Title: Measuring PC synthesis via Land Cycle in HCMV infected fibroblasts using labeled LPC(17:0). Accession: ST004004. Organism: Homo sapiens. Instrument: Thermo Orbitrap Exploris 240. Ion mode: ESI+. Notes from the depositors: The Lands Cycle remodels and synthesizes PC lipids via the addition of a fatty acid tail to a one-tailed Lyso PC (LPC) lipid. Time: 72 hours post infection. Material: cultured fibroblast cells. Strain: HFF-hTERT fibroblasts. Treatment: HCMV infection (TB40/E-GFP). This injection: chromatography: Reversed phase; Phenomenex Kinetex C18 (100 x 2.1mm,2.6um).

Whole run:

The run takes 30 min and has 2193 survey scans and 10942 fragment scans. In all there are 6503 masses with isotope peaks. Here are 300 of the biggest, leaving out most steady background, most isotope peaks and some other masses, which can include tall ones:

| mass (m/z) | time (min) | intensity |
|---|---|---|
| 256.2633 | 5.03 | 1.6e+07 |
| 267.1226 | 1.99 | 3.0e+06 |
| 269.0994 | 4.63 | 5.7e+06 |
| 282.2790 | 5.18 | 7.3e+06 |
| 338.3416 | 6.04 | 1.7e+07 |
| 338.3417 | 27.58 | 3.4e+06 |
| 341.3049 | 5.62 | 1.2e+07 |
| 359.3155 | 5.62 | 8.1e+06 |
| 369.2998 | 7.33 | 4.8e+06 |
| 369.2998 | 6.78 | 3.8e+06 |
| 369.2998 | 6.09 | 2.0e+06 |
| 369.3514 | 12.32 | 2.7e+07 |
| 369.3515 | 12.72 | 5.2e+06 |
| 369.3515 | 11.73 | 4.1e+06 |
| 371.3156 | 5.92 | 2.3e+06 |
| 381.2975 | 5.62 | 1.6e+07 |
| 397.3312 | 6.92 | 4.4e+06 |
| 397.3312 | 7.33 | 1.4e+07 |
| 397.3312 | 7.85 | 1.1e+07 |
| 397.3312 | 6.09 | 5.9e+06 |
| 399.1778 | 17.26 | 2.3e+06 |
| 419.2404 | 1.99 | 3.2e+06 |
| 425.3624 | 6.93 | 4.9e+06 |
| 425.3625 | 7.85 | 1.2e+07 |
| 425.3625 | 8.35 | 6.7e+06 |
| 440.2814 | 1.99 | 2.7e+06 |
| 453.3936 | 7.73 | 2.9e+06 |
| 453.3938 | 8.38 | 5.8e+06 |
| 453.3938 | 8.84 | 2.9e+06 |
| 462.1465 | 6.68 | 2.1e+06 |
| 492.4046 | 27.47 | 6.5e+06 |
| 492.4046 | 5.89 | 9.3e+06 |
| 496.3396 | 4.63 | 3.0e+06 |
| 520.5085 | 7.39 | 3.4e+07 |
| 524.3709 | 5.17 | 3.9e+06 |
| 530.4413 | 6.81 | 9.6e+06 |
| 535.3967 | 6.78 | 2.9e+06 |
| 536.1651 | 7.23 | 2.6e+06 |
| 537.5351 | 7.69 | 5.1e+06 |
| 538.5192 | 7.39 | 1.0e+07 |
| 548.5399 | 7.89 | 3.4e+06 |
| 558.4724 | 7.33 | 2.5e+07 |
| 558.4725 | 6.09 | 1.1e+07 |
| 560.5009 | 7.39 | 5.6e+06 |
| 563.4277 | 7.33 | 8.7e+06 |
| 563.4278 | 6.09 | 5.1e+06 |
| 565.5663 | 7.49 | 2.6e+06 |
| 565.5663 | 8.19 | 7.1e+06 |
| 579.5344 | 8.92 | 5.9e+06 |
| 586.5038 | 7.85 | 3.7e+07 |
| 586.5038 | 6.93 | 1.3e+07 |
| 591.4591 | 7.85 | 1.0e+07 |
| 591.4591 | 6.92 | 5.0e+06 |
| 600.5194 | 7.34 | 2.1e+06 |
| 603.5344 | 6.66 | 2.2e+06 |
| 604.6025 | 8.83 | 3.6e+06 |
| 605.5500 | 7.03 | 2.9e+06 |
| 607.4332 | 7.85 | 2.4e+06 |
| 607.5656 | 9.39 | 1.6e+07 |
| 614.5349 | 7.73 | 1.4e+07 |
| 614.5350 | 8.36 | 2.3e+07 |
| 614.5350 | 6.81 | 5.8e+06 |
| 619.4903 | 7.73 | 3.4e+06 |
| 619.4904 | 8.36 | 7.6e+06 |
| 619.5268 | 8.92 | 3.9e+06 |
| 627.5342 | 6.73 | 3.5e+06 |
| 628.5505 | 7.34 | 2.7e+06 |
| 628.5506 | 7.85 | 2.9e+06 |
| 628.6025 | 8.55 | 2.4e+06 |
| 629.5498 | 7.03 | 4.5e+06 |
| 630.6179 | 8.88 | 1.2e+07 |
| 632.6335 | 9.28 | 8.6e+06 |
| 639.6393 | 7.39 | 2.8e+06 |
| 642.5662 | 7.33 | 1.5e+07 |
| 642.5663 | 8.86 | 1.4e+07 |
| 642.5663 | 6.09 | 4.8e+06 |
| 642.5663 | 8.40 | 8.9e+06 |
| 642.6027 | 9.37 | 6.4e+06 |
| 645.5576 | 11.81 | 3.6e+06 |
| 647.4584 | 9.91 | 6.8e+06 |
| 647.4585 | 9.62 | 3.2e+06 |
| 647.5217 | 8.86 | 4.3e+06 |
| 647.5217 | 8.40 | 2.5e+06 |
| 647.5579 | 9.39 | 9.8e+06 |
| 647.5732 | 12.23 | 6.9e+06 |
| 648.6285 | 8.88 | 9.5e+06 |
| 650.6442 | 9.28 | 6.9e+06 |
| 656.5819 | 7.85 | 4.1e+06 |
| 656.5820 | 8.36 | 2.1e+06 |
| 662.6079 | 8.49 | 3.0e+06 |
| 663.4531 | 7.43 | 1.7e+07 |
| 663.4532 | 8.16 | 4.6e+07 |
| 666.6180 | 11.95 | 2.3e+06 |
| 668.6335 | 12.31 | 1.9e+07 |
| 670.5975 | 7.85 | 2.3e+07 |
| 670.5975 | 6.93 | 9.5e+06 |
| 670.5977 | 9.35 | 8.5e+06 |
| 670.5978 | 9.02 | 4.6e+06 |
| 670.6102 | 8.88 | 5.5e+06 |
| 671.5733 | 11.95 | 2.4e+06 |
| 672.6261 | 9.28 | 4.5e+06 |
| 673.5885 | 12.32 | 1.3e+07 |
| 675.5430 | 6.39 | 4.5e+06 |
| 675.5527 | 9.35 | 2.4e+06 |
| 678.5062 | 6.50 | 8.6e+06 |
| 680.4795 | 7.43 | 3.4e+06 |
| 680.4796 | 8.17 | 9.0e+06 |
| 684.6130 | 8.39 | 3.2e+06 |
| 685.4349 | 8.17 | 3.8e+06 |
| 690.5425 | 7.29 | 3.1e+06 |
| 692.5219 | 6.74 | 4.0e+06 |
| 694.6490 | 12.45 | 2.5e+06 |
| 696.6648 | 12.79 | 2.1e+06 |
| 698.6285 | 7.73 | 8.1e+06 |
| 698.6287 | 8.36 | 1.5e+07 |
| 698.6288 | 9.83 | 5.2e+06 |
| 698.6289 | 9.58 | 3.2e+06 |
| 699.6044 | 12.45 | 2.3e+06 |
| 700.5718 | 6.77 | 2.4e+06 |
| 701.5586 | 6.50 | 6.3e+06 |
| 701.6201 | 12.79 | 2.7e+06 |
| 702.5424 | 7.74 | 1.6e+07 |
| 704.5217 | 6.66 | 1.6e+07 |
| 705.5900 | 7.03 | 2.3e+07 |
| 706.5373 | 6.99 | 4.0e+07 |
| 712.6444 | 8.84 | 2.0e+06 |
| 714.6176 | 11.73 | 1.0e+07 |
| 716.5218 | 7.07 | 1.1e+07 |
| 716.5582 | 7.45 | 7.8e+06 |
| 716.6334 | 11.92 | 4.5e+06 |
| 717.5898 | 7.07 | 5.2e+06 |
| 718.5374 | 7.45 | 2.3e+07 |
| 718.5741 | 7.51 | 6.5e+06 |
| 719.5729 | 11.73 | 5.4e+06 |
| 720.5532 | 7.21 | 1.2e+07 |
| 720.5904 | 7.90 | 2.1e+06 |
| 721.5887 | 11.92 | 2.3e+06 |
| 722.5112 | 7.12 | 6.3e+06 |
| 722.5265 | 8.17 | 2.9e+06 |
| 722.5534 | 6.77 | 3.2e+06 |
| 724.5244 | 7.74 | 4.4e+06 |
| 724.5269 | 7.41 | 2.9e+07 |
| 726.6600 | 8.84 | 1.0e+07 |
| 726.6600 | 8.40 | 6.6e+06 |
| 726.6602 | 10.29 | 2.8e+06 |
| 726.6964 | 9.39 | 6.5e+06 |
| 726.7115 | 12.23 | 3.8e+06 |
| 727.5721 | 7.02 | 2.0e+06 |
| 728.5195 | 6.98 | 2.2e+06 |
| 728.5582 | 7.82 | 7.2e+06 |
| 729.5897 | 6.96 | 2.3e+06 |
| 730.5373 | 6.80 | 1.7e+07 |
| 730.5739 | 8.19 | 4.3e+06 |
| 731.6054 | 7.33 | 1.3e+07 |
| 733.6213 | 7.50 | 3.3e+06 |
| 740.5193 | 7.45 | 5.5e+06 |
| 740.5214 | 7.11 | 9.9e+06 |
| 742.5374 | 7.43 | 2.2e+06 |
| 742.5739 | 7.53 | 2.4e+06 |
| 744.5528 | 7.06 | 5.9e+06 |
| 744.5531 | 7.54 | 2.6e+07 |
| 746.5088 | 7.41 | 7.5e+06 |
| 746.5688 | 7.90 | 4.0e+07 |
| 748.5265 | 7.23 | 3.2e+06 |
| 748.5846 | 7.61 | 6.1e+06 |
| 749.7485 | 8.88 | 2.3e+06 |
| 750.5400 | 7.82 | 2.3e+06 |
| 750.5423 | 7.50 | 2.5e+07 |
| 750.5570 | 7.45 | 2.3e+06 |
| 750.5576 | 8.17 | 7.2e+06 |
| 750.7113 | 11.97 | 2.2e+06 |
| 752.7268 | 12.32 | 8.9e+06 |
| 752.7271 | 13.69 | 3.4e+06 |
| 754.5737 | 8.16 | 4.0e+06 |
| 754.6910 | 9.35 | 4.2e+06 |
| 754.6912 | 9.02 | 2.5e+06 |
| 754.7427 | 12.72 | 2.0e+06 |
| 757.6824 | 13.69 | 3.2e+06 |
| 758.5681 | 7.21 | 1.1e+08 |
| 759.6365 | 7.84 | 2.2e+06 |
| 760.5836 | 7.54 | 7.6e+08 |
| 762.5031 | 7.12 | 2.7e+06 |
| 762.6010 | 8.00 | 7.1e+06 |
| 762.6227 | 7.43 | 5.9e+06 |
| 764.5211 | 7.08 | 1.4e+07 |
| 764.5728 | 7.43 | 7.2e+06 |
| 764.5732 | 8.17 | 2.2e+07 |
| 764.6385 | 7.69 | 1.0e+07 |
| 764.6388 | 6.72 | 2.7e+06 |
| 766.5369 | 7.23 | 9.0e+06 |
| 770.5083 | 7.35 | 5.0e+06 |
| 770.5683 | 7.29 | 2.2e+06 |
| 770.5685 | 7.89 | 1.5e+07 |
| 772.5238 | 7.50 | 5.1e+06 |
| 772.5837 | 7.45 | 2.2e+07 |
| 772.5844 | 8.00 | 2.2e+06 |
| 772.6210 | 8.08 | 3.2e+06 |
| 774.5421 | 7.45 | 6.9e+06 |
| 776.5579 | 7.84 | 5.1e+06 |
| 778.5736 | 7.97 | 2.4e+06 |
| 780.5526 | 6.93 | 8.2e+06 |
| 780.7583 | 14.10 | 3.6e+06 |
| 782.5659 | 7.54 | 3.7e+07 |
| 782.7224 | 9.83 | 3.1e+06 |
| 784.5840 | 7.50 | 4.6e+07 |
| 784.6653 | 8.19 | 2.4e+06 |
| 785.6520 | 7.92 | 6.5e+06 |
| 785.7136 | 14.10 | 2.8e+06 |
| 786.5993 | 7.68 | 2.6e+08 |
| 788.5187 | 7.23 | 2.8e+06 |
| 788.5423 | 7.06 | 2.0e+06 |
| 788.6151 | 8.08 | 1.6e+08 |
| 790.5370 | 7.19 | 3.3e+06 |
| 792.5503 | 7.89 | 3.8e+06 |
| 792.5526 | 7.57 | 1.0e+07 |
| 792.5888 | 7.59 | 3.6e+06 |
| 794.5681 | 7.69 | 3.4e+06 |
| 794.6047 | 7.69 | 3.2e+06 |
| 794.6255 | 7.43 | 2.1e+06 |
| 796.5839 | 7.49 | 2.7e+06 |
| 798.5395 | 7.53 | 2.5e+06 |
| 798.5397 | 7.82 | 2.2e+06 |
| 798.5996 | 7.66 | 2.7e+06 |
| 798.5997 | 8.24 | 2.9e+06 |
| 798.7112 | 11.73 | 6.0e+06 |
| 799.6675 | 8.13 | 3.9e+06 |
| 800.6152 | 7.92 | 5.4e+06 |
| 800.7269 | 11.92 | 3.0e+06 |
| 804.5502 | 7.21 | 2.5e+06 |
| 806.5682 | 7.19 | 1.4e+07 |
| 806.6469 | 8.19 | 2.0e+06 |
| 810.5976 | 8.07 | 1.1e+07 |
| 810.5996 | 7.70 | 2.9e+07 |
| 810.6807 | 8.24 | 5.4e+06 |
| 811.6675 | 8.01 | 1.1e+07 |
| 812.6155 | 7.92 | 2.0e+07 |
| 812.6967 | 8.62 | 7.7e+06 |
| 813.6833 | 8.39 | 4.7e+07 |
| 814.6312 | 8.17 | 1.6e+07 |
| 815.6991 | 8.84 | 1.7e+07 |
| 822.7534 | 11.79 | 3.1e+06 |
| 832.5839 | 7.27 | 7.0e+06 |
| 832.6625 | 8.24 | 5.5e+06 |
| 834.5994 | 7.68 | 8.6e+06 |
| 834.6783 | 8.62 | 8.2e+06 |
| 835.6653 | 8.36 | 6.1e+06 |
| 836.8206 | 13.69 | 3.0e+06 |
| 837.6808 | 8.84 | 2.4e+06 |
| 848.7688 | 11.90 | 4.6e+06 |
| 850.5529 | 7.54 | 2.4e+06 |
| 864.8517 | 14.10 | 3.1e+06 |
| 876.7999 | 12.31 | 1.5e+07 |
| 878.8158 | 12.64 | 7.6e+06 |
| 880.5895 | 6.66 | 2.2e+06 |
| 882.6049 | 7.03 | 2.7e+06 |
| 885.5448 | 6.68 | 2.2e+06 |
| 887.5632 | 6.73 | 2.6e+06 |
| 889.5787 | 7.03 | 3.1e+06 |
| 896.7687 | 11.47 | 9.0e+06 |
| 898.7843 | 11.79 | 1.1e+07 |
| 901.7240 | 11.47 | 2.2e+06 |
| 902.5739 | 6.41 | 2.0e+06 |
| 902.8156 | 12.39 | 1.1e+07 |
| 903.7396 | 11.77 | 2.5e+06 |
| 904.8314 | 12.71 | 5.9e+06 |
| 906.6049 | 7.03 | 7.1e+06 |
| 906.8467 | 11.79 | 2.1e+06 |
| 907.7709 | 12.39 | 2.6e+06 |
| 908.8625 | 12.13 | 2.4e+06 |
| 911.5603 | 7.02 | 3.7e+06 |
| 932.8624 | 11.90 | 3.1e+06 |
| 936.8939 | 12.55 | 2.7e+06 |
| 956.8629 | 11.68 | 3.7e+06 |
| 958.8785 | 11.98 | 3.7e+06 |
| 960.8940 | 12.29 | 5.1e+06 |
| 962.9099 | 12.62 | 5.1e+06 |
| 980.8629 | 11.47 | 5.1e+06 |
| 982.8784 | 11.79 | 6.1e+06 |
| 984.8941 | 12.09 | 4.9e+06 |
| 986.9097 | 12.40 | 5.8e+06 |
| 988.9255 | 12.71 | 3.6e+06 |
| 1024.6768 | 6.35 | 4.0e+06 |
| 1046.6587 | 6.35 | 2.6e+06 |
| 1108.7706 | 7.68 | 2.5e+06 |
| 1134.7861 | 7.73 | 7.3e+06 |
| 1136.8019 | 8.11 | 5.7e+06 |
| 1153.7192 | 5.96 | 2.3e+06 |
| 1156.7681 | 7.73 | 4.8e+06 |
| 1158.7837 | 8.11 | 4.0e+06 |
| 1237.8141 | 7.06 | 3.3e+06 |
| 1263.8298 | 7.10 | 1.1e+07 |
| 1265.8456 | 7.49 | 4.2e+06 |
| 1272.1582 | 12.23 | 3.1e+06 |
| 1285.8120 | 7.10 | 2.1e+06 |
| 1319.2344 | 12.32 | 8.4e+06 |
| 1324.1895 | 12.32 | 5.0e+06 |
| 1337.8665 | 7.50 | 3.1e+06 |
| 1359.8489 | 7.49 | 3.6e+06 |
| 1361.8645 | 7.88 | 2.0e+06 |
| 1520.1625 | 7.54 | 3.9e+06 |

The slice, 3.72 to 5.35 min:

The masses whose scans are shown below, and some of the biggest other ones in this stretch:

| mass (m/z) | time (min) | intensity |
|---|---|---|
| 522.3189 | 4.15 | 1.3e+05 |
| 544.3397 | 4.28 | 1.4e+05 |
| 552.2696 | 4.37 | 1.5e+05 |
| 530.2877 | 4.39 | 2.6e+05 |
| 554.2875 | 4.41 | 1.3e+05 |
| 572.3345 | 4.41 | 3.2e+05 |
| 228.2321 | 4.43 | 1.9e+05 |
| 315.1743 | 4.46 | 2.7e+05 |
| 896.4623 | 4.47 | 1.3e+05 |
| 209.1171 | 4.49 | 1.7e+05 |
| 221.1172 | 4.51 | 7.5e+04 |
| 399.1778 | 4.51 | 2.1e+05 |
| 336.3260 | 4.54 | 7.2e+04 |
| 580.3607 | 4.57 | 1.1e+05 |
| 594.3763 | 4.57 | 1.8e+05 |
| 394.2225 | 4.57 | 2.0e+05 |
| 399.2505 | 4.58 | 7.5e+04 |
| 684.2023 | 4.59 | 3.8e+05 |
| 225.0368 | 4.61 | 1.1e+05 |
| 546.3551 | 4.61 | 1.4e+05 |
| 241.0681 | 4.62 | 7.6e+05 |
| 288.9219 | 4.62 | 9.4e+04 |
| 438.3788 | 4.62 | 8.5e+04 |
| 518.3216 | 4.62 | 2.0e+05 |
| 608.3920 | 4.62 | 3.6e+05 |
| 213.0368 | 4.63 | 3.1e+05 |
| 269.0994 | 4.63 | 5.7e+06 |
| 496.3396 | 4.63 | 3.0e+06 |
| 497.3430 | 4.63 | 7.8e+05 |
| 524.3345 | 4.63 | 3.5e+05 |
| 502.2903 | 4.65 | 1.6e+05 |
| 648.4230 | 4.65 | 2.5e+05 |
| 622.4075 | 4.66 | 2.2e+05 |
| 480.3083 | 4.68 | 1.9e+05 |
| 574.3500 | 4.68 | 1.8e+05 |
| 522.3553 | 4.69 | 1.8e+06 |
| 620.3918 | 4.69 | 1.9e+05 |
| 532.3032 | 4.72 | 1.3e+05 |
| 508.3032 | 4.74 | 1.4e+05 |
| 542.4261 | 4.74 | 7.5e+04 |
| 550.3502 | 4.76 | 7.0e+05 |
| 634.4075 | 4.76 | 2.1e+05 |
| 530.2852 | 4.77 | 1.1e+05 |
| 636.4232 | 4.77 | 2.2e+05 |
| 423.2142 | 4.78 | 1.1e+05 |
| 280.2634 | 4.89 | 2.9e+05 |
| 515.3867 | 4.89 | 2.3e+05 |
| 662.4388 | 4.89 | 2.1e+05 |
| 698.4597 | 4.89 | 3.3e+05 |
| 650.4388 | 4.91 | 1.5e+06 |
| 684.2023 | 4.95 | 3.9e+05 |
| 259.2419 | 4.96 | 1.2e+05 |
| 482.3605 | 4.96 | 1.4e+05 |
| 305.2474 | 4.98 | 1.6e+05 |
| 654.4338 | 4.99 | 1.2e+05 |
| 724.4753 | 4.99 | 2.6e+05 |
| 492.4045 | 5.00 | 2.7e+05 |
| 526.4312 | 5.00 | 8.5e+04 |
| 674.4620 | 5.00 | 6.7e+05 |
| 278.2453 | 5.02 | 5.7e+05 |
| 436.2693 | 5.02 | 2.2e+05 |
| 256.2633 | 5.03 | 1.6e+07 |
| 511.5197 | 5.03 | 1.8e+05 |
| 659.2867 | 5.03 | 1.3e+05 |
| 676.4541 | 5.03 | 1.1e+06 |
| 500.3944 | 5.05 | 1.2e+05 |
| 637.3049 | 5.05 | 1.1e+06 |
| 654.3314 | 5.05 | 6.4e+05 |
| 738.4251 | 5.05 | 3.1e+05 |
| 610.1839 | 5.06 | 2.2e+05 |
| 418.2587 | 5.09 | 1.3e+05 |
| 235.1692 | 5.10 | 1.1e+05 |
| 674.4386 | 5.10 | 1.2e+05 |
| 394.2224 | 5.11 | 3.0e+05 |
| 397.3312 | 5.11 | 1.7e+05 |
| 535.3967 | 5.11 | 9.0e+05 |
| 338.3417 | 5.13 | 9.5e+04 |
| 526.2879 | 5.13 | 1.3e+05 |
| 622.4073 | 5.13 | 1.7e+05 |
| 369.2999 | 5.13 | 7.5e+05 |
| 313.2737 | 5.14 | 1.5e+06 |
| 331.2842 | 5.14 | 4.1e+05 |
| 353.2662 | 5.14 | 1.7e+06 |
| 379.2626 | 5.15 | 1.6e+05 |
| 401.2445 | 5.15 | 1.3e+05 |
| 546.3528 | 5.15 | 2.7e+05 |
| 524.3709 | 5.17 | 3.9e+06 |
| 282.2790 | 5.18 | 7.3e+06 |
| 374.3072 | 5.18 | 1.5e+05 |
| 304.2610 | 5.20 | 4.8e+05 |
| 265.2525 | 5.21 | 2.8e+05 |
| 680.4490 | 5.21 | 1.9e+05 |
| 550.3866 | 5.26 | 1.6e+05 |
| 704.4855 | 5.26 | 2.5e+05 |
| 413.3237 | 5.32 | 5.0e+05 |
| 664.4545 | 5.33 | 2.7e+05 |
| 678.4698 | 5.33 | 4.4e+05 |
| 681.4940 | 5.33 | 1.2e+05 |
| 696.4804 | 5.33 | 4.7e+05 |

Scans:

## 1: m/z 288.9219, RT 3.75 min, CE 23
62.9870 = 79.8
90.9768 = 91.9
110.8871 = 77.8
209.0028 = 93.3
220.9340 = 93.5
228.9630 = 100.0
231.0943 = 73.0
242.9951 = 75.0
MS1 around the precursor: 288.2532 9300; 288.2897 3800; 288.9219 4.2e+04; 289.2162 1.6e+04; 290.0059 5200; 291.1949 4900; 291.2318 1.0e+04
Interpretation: Reads as inorganic or metal-containing ion. (p = 0.65)

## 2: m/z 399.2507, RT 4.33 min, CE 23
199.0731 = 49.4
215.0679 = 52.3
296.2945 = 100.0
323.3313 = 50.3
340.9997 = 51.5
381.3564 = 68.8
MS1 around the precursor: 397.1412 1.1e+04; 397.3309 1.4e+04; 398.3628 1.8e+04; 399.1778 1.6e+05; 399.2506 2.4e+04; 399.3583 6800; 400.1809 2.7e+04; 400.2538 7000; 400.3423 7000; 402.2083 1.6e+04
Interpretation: Tentative composition C18H40O7P+. The spectrum may be mixed.

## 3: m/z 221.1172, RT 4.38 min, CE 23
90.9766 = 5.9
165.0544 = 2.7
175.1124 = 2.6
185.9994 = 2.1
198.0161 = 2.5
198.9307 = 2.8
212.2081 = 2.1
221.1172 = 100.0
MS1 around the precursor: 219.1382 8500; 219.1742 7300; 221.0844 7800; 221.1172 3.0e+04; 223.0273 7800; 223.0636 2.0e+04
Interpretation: Losses from the precursor: CH2O2 to 175.1124, C4H8 to 165.0544. Tentative composition C13H17O3+.

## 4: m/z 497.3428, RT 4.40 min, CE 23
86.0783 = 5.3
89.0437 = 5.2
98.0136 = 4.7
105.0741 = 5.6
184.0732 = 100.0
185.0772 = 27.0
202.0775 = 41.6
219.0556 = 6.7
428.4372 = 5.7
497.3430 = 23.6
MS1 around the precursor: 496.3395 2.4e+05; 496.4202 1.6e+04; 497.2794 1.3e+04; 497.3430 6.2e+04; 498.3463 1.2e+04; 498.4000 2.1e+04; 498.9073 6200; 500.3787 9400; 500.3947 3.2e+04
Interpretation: Tentative composition C24H51NO7P+. What was isolated is the M+1 isotope of that ion. (p = 0.86)

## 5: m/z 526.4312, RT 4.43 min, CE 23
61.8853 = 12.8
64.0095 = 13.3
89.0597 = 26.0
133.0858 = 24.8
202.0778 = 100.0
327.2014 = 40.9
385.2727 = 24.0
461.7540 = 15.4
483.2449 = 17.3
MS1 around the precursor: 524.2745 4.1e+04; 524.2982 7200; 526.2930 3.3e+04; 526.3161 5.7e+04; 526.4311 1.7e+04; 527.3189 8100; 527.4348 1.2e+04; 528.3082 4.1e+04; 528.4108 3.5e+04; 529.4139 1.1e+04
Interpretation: No confident formula. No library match. The spectrum may be mixed.

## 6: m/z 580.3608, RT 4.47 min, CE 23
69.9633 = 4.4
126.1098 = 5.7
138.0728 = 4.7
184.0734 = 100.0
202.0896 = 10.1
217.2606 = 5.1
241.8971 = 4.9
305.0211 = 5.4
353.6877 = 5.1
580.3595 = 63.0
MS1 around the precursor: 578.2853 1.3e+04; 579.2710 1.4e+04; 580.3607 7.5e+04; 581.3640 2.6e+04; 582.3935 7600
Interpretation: Tentative composition C28H55NO9P+. (p = 0.51)

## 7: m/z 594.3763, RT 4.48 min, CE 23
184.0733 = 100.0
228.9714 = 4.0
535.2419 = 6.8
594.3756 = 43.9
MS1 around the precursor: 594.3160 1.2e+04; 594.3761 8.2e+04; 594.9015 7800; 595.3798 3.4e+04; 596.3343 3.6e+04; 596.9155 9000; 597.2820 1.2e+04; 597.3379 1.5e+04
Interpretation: Tentatively the lipid PC 21:1;O (C29H56NO9P, [M+H]+). A better scan would help confirm this. (p = 0.59)

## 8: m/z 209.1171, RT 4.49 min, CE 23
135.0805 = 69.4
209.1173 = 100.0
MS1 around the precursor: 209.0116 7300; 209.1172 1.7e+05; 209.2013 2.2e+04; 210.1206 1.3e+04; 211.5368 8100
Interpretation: Tentative composition C12H17O3+. (p = 0.86).
Candidates for C12H16O3 [M+H]+, with the chance of each:
ethyl 2-(4-methoxyphenyl)propanoate, CCOC(=O)C(C)c1ccc(OC)cc1 0.11
not listed 0.89

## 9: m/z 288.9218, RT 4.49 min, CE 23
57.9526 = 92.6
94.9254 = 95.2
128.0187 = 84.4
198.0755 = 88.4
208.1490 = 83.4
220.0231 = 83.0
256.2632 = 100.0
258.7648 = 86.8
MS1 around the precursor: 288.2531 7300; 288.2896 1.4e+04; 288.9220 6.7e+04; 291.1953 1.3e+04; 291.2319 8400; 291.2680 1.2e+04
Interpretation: Reads as inorganic or metal-containing ion. A better scan would help confirm this. (p = 0.78)

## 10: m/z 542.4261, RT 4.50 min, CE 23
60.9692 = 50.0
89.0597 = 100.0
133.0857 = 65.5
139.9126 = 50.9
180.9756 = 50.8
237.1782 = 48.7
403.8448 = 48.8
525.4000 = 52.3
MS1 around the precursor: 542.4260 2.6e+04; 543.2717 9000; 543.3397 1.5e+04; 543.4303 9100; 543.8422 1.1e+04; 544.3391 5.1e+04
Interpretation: Losses from the precursor: NH3 to 525.4000. Peaks explained: 133.0857 C6H13O3+, 89.0597 C4H9O2+. Tentative composition C27H60NO9+. Some main peaks are unassigned, so the spectrum may be mixed.

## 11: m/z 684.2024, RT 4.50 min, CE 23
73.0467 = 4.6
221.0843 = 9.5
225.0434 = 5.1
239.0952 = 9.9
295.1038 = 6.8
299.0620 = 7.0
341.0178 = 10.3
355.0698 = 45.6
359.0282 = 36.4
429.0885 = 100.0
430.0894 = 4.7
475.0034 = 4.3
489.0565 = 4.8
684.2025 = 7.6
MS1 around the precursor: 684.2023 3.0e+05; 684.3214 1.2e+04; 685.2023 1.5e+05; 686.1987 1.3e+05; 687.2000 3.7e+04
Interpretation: Reads as siloxane background ion. (p = 0.95)

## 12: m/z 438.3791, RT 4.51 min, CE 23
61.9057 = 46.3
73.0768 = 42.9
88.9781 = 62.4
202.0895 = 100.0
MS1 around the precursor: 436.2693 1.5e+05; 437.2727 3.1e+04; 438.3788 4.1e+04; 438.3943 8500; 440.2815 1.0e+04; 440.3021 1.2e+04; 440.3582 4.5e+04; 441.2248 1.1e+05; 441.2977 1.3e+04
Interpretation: Tentative composition C23H52NO6+. A better scan would help confirm this. Some main peaks are unassigned, so the spectrum may be mixed.

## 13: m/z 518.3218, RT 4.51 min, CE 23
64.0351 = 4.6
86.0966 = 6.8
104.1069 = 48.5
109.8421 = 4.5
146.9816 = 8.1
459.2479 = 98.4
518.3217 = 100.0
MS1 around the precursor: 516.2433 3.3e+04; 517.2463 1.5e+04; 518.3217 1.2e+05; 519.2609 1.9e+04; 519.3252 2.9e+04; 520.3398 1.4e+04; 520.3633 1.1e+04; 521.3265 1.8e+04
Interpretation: Losses from the precursor: C3H9N to 459.2479. Likely the lipid LPC 16:0 (C24H50NO7P, [M+Na]+). (p = 0.73)

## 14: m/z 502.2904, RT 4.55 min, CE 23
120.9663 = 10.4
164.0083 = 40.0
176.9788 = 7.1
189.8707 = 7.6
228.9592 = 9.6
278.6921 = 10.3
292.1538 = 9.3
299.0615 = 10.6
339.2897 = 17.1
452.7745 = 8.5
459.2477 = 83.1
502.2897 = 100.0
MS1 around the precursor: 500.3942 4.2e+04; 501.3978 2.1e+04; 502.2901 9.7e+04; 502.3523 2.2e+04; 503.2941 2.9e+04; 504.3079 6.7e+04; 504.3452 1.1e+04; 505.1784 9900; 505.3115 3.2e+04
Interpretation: Peaks explained: 459.2477 C21H41NaO7P+, 339.2897 C21H39O3+, 164.0083 C2H8NNaO4P+. Likely formula C23H46NO7P ([M+Na]+, ion C23H46NNaO7P+). (p = 0.93)

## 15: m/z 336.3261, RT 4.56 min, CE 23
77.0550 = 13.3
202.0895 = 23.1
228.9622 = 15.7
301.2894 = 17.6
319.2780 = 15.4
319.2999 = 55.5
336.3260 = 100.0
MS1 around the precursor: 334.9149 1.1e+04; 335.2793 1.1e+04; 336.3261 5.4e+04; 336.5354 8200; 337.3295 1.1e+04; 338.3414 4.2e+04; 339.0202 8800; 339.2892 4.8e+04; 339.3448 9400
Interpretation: Losses from the precursor: NH3 to 319.2999, H2O + NH3 to 301.2894. Tentative composition C22H42NO+. (p = 0.76)

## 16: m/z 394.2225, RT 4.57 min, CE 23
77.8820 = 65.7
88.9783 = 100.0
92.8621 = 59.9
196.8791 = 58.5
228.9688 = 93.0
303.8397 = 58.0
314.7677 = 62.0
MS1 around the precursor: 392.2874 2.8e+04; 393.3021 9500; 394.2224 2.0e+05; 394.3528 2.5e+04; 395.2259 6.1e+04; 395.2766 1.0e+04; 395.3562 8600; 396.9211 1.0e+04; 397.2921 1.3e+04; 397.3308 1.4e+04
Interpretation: Tentative composition C21H32NO6+. A better scan would help confirm this. Some main peaks are unassigned, so the spectrum may be mixed.

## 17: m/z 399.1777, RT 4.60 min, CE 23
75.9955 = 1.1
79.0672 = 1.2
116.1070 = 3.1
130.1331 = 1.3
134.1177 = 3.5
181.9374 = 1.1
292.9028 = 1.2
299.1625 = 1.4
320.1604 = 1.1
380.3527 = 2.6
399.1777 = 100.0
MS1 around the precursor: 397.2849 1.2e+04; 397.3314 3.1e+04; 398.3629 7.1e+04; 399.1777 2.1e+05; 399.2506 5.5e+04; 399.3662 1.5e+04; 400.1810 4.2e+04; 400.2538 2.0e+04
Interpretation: Tentative composition C21H28NaO6+. This ion alone may not settle the call.

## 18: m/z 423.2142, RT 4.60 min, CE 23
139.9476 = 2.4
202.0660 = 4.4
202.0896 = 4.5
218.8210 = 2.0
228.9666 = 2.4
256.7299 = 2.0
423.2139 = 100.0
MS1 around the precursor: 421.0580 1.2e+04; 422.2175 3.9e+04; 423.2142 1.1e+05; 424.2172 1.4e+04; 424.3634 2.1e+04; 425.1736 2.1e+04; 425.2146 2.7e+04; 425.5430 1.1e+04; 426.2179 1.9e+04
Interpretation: Tentative composition C24H32NaO5+. This ion alone may not settle the call.

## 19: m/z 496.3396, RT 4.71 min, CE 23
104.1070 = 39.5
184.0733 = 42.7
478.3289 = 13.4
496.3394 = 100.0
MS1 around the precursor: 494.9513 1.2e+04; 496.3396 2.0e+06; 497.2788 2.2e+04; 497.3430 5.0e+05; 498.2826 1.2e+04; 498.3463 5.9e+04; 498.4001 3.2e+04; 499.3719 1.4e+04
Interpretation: This mass peaks at the same time as that of scan 13, and the two masses fit one molecule, C24H50NO7P, as [M+Na]+ there and [M+H]+ here. Level 3: LPC 16:0 | C24H50NO7P | [M+H]+. The spectrum gives chain length, not branching or attachment site.

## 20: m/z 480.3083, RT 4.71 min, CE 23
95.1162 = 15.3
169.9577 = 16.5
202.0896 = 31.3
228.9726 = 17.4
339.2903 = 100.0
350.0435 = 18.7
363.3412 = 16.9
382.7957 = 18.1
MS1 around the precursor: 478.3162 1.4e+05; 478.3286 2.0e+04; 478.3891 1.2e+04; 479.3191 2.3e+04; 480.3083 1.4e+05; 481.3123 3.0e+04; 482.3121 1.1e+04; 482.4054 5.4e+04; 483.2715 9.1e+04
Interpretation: Elutes with scan 14, and the two masses fit one molecule, C23H46NO7P, as [M+Na]+ there and [M+H]+ here. Fragments are those of a lysophosphatidylethanolamine. Mass fits LPE 18:1, C23H46NO7P, as [M+H]+.

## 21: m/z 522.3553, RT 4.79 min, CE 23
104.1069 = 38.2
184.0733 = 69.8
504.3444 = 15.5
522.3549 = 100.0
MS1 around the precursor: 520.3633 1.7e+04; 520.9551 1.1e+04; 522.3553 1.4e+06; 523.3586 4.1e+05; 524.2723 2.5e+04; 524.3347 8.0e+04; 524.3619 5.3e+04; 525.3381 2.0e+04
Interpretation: LPC 18:1, C26H52NO7P, [M+H]+; lysophosphatidylcholine by its class-specific fragments.

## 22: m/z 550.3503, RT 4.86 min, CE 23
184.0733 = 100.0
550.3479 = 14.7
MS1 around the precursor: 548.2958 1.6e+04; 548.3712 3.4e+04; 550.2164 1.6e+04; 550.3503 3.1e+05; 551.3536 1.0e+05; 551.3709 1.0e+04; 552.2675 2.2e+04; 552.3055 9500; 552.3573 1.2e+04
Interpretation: The ion is C27H53NO8P+. (p = 0.95).
Candidates, with the chance of each:
CCCCCCCCC=CCCCCCCCC(=O)OCC(COP(=O)(O)OCC[N+](C)(C)C)OC=O as [M+H]+ 0.10
CCCCCCCCC=CCCCCCCCC(=O)OC(COC=O)COP(=O)(O)OCC[N+](C)(C)C as [M]+ 0.07
not listed 0.83

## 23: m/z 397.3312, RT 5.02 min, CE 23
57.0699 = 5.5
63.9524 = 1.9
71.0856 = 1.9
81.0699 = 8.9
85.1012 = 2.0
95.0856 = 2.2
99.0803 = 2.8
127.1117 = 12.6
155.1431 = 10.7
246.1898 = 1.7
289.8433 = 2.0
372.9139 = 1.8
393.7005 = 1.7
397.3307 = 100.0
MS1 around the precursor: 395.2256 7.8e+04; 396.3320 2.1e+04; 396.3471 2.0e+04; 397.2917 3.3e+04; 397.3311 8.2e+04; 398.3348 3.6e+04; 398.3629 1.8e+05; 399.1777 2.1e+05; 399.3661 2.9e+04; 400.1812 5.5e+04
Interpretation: Fragment formulas: 155.1431 C10H19O+, 127.1117 C8H15O+, 81.0699 C6H9+, 57.0699 C4H9+. The ion is C24H45O4+. (p = 0.99).
Candidates for C24H46O5 [M+H-H2O]+, with the chance of each:
[2-(hydroxymethyl)-2-(octanoyloxymethyl)butyl] decanoate, CCCCCCCCCC(=O)OCC(CC)(CO)COC(=O)CCCCCCC 0.18
not listed 0.82

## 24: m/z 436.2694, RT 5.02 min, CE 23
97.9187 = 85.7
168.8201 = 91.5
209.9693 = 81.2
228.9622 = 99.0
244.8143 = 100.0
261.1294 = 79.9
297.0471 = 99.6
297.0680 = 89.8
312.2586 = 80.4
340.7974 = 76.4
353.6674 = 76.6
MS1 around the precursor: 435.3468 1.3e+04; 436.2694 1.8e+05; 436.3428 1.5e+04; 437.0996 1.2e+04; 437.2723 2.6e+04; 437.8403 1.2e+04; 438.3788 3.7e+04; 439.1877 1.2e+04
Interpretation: Tentative composition C24H38NO6+. A better scan would help confirm this. Some main peaks are unassigned, so the spectrum may be mixed.

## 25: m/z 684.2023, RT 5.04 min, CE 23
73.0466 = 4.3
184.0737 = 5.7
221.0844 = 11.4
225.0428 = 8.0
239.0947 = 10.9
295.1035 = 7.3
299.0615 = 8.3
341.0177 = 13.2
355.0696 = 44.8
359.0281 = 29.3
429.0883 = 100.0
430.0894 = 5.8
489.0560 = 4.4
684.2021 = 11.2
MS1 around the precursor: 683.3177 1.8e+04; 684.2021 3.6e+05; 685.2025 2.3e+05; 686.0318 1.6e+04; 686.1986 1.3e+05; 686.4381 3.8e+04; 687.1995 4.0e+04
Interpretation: Reads as siloxane background ion. (p = 0.95)

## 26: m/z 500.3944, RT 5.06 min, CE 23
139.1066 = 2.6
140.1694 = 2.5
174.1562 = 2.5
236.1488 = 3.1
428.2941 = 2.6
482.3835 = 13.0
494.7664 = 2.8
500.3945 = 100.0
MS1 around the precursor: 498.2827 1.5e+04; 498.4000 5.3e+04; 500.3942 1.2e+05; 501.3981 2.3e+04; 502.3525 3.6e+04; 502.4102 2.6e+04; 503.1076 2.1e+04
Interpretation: Losses from the precursor: H2O to 482.3835. Tentative composition C28H54NO6+. (p = 0.68).
Candidates for C28H53NO6 [M+H]+, with the chance of each:
5-[bis(4-carboxybutyl)-tridecylazaniumyl]pentanoate, CCCCCCCCCCCCC[N+](CCCCC(=O)[O-])(CCCCC(=O)O)CCCCC(=O)O 0.11
not listed 0.89

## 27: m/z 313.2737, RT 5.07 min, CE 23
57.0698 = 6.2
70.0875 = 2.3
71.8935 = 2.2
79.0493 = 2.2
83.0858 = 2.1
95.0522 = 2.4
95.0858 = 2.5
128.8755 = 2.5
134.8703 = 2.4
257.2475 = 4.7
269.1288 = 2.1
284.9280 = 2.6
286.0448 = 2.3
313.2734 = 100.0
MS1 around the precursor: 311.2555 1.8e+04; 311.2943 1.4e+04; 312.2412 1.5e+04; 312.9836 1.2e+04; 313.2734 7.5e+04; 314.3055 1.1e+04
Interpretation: Tentative composition C19H37O3+.

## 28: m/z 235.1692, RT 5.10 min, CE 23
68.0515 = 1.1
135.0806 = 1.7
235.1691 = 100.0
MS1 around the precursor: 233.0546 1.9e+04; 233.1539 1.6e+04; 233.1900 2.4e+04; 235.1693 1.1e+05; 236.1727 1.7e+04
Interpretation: The ion is C15H23O2+. A better scan would help confirm this. (p = 0.95)

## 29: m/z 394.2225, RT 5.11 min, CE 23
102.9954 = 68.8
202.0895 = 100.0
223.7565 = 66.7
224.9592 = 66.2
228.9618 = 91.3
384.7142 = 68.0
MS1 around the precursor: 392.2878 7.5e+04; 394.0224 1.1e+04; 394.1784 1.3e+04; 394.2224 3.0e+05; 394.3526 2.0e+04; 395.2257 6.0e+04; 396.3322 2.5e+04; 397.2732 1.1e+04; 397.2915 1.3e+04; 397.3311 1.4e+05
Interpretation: Tentative composition C21H32NO6+. This ion alone may not settle the call. Some main peaks are unassigned, so the spectrum may be mixed.

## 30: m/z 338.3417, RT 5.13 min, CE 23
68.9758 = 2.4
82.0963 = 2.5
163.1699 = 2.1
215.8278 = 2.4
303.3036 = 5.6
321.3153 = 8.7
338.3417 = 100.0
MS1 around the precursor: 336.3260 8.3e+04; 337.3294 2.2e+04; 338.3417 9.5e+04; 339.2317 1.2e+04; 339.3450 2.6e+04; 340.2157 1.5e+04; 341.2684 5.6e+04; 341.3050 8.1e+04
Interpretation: Losses from the precursor: NH3 to 321.3153. The ion is C22H44NO+.

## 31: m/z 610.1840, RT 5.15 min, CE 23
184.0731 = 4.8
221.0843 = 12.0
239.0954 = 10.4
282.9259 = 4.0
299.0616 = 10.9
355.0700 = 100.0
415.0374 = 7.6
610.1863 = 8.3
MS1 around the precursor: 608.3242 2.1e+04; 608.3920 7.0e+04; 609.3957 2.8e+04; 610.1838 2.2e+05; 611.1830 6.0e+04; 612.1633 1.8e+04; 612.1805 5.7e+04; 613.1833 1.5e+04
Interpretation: Reads as siloxane background ion. (p = 0.95)

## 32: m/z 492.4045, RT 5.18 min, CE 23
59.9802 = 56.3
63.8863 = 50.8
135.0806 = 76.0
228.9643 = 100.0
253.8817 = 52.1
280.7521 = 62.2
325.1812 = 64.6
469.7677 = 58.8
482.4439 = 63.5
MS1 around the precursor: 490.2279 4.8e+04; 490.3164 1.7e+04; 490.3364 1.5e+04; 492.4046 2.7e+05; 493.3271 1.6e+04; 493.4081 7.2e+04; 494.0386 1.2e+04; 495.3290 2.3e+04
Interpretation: Tentative composition C30H54NO4+. A better scan would help confirm this. Some main peaks are unassigned, so the spectrum may be mixed.

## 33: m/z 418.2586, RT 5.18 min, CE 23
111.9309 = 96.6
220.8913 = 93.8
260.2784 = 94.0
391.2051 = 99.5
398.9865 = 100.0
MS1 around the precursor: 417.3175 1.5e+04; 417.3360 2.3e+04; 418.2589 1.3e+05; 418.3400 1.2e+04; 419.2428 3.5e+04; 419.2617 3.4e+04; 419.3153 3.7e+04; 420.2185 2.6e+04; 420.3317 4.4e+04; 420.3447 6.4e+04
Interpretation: Tentative composition C24H36NO5+. Some main peaks are unassigned, so the spectrum may be mixed.

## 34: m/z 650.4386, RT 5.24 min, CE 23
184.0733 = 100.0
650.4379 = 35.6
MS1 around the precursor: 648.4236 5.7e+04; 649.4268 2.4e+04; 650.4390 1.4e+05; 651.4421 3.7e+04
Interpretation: Tentatively the lipid PC 25:1;O (C33H64NO9P, [M+H]+). (p = 0.57)

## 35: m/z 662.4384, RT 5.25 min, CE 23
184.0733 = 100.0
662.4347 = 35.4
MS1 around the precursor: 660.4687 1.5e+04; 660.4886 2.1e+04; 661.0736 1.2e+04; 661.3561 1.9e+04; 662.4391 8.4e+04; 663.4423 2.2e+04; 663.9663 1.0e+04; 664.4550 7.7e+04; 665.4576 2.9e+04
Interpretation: Tentative composition C34H65NO9P+. (p = 0.82) Class: Glycerophospholipids.

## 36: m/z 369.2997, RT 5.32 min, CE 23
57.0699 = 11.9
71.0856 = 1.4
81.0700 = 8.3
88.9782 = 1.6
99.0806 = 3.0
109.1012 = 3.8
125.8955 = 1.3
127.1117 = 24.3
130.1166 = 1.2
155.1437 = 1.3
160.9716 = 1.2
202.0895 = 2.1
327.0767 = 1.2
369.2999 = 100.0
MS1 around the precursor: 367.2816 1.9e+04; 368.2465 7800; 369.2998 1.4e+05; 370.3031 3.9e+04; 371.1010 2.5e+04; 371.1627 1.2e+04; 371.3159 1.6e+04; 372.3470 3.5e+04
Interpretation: Tentative composition C22H41O4+.

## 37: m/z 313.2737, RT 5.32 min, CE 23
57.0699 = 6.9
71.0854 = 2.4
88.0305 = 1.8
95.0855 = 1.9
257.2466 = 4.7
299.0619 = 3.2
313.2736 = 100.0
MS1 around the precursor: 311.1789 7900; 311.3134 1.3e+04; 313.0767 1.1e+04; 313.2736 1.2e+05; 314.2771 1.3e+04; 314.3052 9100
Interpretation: Tentatively the lipid MG 16:0 (C19H38O4, [M+H-H2O]+). (p = 0.62)

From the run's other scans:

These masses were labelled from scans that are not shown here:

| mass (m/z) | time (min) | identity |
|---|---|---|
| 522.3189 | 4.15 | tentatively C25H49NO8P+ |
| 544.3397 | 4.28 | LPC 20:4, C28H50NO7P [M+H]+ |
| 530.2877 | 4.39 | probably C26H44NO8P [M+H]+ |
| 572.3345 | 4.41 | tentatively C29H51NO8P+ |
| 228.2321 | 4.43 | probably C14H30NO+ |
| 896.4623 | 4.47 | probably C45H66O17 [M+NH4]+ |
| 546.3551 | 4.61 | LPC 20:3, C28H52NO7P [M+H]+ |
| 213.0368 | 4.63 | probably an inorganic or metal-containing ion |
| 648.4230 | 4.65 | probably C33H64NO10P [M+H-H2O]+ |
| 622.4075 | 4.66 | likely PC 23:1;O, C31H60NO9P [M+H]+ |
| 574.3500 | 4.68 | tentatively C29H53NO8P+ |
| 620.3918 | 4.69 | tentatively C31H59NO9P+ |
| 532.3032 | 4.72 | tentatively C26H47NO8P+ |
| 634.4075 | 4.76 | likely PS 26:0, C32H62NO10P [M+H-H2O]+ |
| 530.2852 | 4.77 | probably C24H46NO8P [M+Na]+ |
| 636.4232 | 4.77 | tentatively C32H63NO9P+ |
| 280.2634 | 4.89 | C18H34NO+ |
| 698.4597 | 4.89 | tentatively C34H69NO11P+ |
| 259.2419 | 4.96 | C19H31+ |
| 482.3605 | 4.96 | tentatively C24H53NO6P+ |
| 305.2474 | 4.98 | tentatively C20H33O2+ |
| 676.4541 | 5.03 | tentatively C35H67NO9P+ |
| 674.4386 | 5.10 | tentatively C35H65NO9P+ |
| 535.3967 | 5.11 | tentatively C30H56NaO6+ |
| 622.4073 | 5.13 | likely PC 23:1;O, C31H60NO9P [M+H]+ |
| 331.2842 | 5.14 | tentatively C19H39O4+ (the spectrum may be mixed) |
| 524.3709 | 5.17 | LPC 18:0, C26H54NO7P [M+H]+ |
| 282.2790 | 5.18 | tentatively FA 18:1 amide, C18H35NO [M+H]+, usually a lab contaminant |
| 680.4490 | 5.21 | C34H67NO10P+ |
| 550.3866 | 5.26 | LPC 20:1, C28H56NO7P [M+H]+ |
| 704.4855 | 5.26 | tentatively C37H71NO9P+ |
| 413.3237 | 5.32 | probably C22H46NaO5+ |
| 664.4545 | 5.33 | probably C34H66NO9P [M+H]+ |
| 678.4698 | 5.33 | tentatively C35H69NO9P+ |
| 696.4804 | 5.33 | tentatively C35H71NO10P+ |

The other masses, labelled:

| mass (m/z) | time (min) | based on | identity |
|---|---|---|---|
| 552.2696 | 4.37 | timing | probably [M+Na]+ of the molecule that gives 530.2877 (C26H44NO8P) |
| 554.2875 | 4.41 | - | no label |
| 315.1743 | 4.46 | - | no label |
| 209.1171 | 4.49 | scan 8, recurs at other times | tentatively C12H17O3+ (perhaps background, or a peak's tail) |
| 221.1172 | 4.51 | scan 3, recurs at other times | tentatively C13H17O3+ (perhaps background, or a peak's tail) |
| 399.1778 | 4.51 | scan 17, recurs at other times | tentatively C21H28NaO6+ (perhaps background, or a peak's tail) |
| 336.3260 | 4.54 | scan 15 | tentatively C22H42NO+ |
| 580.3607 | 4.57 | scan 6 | tentatively C28H55NO9P+ |
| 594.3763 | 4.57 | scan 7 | tentatively PC 21:1;O, C29H56NO9P [M+H]+ |
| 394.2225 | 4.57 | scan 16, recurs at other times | tentatively C21H32NO6+ (the spectrum may be mixed) (perhaps background, or a peak's tail) |
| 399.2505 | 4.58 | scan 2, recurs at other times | tentatively C18H40O7P+ (the spectrum may be mixed) (perhaps background, or a peak's tail) |
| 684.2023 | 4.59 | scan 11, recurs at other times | probably a siloxane background ion (perhaps background, or a peak's tail) |
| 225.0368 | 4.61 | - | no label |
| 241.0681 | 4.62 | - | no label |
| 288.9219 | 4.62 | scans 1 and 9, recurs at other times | probably an inorganic or metal-containing ion (perhaps background, or a peak's tail) |
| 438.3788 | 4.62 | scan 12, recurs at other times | tentatively C23H52NO6+ (the spectrum may be mixed) (perhaps background, or a peak's tail) |
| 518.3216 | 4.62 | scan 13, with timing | probably [M+Na]+ of the molecule that gives 496.3396 (LPC 16:0) |
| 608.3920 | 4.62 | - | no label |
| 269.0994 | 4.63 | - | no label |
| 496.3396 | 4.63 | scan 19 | LPC 16:0, C24H50NO7P [M+H]+ |
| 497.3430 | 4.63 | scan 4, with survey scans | probably an isotope peak of 496.3396 |
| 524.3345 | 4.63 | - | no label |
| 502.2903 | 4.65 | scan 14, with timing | probably [M+Na]+ of the molecule that gives 480.3083 (LPE 18:1) |
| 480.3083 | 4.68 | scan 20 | LPE 18:1, C23H46NO7P [M+H]+ |
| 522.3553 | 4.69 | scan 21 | LPC 18:1, C26H52NO7P [M+H]+ |
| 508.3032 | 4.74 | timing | probably [M+H]+ of the molecule that gives 530.2852 (C24H46NO8P) |
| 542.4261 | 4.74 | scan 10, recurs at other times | tentatively C27H60NO9+ (the spectrum may be mixed) (perhaps background, or a peak's tail) |
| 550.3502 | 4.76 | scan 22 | C27H53NO8P+ |
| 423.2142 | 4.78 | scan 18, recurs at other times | tentatively C24H32NaO5+ (perhaps background, or a peak's tail) |
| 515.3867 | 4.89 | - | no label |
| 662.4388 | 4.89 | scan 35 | tentatively C34H65NO9P+ |
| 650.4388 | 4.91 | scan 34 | tentatively PC 25:1;O, C33H64NO9P [M+H]+ |
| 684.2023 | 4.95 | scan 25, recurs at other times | probably a siloxane background ion (perhaps background, or a peak's tail) |
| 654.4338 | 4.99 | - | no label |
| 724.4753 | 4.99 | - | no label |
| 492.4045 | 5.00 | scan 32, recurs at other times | tentatively C30H54NO4+ (the spectrum may be mixed) (perhaps background, or a peak's tail) |
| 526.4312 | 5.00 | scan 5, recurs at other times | no label (perhaps background, or a peak's tail) |
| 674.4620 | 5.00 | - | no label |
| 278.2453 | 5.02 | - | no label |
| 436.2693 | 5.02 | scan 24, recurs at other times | tentatively C24H38NO6+ (the spectrum may be mixed) (perhaps background, or a peak's tail) |
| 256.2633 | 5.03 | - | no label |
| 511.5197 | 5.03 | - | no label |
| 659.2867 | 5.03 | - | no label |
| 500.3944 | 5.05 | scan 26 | tentatively C28H54NO6+ |
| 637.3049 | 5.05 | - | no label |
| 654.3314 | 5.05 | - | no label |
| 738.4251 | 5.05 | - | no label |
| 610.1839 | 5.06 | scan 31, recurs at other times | probably a siloxane background ion (perhaps background, or a peak's tail) |
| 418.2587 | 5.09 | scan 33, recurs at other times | tentatively C24H36NO5+ (the spectrum may be mixed) (perhaps background, or a peak's tail) |
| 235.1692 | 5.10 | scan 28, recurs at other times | probably C15H23O2+ (perhaps background, or a peak's tail) |
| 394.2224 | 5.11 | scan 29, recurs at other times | tentatively C21H32NO6+ (the spectrum may be mixed) (perhaps background, or a peak's tail) |
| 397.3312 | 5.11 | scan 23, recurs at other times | C24H45O4+ (perhaps background, or a peak's tail) |
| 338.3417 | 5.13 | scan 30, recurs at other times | probably C22H44NO+ (perhaps background, or a peak's tail) |
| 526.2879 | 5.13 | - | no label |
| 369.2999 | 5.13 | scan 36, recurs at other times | tentatively C22H41O4+ (perhaps background, or a peak's tail) |
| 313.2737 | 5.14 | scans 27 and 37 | tentatively MG 16:0, C19H38O4 [M+H-H2O]+ |
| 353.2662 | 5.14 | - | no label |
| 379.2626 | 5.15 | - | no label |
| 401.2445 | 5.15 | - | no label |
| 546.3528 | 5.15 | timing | probably [M+Na]+ of the molecule that gives 524.3709 (LPC 18:0) |
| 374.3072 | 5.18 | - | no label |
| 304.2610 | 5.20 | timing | probably [M+Na]+ of the molecule that gives 282.2790 (tentatively FA 18:1 amide), usually a lab contaminant |
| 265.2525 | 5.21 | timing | probably [M+H-NH3]+ of the molecule that gives 282.2790 (tentatively FA 18:1 amide), usually a lab contaminant |
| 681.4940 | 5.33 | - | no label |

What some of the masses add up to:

- At 4.39 min, 2 masses probably come from one molecule, C26H44NO8P: 530.2877 [M+H]+ and 552.2696 [M+Na]+.
- At 4.63 min, 2 masses probably come from one molecule, LPC 16:0 (C24H50NO7P): 496.3396 [M+H]+ and 518.3216 [M+Na]+.
- At 4.68 min, 2 masses probably come from one molecule, LPE 18:1 (C23H46NO7P): 480.3083 [M+H]+ and 502.2903 [M+Na]+.
- At 4.77 min, 2 masses probably come from one molecule, C24H46NO8P: 530.2852 [M+Na]+ and 508.3032 [M+H]+.
- At 5.17 min, 2 masses probably come from one molecule, LPC 18:0 (C26H54NO7P): 524.3709 [M+H]+ and 546.3528 [M+Na]+.
- At 5.18 min, 3 masses probably come from one molecule, tentatively FA 18:1 amide (C18H35NO), usually a lab contaminant: 282.2790 [M+H]+, 304.2610 [M+Na]+ and 265.2525 [M+H-NH3]+.